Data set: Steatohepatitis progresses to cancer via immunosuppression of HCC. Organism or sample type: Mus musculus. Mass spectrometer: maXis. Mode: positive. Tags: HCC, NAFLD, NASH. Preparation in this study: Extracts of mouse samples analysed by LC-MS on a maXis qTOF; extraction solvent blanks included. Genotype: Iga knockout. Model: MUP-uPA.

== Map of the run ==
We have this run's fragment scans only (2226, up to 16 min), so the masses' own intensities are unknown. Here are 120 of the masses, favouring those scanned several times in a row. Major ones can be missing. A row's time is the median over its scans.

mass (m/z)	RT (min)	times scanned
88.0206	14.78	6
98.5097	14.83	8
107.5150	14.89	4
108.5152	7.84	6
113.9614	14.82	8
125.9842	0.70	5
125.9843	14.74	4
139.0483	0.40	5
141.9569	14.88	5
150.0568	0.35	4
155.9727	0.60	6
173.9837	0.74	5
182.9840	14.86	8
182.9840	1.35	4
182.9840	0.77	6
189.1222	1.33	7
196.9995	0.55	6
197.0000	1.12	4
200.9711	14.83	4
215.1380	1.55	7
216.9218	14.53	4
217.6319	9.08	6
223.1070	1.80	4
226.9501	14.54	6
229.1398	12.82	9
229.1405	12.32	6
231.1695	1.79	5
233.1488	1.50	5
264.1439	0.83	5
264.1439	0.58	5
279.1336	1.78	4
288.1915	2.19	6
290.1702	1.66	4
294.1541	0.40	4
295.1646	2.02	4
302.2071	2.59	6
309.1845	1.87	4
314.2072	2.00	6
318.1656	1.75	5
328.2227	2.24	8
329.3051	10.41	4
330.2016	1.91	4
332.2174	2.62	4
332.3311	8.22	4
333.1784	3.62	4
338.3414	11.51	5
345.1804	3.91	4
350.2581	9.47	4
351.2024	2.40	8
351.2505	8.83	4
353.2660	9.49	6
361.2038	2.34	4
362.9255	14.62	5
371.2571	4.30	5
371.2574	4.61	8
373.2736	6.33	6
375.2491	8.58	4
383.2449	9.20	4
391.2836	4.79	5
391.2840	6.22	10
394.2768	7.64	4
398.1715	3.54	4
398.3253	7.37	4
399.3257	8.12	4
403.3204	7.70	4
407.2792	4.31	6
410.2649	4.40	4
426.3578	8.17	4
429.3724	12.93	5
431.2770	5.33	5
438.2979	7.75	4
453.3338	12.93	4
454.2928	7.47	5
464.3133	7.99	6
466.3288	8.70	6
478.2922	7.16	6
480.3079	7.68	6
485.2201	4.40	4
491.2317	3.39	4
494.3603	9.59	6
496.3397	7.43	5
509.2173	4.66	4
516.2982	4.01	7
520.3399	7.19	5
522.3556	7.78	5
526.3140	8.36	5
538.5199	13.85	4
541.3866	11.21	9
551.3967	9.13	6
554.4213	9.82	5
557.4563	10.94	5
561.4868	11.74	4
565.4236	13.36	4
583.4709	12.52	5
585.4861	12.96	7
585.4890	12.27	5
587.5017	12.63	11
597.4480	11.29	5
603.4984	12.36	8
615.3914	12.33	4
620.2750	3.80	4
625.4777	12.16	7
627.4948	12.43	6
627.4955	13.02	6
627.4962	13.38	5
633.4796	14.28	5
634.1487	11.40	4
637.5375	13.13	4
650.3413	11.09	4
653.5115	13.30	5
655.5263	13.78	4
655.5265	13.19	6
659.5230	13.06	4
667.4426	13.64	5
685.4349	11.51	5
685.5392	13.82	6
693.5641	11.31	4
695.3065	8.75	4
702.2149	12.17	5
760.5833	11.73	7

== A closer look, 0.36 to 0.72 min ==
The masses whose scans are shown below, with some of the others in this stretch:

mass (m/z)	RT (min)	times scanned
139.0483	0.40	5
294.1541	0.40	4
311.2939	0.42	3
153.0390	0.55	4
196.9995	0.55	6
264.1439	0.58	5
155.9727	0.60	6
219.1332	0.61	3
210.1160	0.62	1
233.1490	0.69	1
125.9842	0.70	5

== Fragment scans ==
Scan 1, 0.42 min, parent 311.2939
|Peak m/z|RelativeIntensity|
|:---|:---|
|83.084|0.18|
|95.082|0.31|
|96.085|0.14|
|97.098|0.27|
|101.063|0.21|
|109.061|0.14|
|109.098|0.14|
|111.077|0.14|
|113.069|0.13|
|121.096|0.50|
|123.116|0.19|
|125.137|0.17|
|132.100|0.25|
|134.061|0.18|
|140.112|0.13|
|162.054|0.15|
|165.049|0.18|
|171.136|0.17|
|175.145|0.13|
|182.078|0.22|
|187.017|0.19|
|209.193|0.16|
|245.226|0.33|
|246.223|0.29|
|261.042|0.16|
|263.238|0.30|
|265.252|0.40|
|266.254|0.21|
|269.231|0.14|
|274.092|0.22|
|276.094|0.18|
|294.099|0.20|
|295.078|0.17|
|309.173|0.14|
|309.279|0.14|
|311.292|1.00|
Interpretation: Best ion formula, uncertain: C20H39O2+. Much of the strong signal is not assigned to this ion.

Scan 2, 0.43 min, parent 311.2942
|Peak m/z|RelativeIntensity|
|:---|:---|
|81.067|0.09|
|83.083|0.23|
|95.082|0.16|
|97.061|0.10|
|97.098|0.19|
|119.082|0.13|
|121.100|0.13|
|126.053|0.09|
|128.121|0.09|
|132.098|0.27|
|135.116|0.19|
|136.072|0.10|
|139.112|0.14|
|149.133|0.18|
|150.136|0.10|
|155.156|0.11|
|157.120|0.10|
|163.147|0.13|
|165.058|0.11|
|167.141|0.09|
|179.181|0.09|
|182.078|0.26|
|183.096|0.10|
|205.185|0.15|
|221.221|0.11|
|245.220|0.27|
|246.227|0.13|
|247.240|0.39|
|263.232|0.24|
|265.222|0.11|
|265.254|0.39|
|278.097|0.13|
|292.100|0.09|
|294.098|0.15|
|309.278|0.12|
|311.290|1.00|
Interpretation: Precursor loses C2H6O to 265.254. No formula scored well. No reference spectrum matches.

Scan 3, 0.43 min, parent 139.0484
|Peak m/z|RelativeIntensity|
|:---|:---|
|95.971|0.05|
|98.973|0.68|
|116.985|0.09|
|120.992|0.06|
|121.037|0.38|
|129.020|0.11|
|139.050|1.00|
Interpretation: Best ion formula, uncertain: C6H7N2O2+.

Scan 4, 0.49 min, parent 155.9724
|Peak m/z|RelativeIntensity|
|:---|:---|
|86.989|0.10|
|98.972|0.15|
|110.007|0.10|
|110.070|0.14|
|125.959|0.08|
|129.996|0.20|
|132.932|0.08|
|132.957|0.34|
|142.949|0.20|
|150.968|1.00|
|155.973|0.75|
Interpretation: Likely inorganic or metal-containing ion. A better scan would help confirm this.

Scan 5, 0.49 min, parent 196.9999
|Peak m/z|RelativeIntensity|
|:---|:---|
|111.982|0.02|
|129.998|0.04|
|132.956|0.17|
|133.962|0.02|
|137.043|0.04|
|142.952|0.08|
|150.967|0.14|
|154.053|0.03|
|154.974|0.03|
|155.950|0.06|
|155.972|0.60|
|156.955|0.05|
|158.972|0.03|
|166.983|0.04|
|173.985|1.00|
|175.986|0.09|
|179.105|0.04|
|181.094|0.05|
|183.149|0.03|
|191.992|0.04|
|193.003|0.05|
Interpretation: Likely inorganic or metal-containing ion.

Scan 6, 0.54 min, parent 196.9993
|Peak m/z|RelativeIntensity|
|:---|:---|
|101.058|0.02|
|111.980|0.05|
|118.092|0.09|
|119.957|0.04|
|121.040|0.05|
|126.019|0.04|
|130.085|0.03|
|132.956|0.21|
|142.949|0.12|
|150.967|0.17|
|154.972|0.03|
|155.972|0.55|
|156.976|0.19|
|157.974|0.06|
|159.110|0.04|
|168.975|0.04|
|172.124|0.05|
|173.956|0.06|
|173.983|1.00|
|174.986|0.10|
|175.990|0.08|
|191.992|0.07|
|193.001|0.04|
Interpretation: Likely inorganic or metal-containing ion.

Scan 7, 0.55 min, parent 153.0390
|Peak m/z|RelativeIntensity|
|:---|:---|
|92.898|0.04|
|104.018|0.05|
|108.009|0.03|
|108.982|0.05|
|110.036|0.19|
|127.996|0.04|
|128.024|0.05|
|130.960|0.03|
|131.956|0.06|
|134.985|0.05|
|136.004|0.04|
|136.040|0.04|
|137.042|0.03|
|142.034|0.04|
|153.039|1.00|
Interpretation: Composition C5H5N4O2+; not identified further. A better scan would help confirm this.

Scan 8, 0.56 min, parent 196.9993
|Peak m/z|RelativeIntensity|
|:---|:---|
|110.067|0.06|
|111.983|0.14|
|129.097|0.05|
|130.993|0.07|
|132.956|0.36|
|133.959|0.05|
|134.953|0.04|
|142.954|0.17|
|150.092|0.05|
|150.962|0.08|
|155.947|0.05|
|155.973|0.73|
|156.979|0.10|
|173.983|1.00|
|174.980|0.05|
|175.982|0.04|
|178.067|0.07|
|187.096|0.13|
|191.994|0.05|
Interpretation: Likely inorganic or metal-containing ion.

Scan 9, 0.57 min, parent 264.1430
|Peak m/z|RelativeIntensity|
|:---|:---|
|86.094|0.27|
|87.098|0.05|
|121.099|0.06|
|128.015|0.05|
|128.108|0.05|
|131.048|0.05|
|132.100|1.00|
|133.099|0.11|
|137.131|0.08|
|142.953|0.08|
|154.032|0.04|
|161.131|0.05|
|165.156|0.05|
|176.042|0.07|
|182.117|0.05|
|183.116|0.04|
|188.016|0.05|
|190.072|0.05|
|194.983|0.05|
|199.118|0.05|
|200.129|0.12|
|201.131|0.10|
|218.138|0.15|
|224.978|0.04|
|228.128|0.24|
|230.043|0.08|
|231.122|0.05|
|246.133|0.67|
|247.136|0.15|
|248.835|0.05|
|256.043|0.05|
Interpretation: Composition C11H22NO6+; not identified further. A better scan would help confirm this.
Assigned peaks: 128.108 = C7H14NO+ loss of C4H8O5 | 131.048 = C9H7O+ | 132.100 = C6H14NO2+ loss of C5H8O4 | 182.117 = C10H16NO2+ | 190.072 = C7H12NO5+ loss of C4H10O | 200.129 = C10H18NO3+ loss of CH2O2 + H2O | 218.138 = C10H20NO4+ loss of CH2O2 | 246.133 = C11H20NO5+ loss of H2O

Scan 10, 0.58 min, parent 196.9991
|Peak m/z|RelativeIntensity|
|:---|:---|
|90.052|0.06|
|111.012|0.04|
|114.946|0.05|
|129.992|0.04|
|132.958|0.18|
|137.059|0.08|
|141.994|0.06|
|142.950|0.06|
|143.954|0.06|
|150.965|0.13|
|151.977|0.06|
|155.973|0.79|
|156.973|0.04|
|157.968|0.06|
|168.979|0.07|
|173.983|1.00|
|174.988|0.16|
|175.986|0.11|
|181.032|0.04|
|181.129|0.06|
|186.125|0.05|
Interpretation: Likely inorganic or metal-containing ion.

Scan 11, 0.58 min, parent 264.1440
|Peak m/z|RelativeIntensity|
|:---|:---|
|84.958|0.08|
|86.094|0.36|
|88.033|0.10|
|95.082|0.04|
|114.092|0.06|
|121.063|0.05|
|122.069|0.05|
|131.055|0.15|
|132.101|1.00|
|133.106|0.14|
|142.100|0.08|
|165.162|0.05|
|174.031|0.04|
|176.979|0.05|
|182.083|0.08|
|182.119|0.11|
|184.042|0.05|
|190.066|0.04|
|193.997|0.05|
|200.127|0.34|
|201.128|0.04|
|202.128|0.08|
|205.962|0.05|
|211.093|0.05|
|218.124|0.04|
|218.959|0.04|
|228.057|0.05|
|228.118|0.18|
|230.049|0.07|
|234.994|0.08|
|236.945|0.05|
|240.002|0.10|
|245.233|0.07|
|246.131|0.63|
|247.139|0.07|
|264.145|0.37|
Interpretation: Best ion formula, uncertain: C11H22NO6+. A better scan would help confirm this.
Assigned peaks: 114.092 = C6H12NO+ loss of C5H10O5 | 121.063 = C8H9O+ | 132.101 = C6H14NO2+ loss of C5H8O4 | 182.083 = C9H12NO3+ | 200.127 = C10H18NO3+ loss of CH2O2 + H2O | 246.131 = C11H20NO5+ loss of H2O | 264.145 = precursor

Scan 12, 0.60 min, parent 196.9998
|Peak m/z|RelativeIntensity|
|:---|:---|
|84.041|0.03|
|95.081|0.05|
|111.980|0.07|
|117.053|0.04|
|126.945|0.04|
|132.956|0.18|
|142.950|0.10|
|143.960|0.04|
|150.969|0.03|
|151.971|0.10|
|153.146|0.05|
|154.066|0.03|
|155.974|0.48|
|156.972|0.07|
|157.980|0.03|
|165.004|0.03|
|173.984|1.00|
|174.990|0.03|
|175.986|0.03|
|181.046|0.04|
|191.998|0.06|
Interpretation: Likely inorganic or metal-containing ion.

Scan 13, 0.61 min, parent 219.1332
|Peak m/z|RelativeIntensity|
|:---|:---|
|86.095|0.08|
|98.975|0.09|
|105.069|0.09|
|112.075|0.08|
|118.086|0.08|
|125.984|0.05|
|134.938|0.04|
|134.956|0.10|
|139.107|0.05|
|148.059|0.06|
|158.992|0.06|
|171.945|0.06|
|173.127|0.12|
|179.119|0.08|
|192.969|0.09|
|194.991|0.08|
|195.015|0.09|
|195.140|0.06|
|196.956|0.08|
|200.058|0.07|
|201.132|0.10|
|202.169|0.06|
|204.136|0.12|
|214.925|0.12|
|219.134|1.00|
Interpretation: Composition C9H19N2O4+; not identified further. A better scan would help confirm this.

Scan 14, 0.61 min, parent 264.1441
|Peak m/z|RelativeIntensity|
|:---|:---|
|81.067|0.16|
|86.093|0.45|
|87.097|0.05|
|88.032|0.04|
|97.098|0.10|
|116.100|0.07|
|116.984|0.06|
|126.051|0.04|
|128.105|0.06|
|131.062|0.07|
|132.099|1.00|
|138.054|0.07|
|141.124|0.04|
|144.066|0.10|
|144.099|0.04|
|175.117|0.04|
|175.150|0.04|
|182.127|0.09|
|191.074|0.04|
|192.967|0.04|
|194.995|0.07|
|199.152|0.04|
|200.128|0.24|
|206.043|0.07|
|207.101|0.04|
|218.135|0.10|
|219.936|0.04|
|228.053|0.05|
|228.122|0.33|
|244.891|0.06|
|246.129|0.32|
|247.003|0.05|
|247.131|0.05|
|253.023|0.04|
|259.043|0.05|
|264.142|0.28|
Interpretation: Best ion formula, uncertain: C11H22NO6+. A better scan would help confirm this.

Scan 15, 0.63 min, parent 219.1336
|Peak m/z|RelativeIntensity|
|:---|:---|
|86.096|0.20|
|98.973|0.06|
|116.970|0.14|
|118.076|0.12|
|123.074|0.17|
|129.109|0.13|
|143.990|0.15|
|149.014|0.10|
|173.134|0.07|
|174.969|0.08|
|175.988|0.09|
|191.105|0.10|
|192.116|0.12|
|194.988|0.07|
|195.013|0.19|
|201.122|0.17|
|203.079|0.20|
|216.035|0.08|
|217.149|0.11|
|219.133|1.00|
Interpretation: Composition C9H19N2O4+; not identified further. A better scan would help confirm this.

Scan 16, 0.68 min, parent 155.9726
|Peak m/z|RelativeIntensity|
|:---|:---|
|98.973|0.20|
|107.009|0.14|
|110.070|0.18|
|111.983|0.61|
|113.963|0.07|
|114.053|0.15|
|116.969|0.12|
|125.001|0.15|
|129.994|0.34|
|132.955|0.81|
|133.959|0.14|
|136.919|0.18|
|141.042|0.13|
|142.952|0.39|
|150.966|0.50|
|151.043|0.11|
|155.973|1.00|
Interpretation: Likely inorganic or metal-containing ion.

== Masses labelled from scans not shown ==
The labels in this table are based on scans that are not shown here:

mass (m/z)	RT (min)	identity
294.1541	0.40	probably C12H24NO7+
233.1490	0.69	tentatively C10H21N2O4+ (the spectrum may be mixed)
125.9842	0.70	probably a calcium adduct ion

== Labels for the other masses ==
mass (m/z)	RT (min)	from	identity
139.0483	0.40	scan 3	tentatively C6H7N2O2+
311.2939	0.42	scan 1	tentatively C20H39O2+ (the spectrum may be mixed)
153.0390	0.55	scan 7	probably C5H5N4O2+
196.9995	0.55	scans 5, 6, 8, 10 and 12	probably an inorganic or metal-containing ion
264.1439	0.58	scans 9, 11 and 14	probably C11H22NO6+
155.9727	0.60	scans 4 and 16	probably an inorganic or metal-containing ion
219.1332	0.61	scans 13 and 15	probably C9H19N2O4+
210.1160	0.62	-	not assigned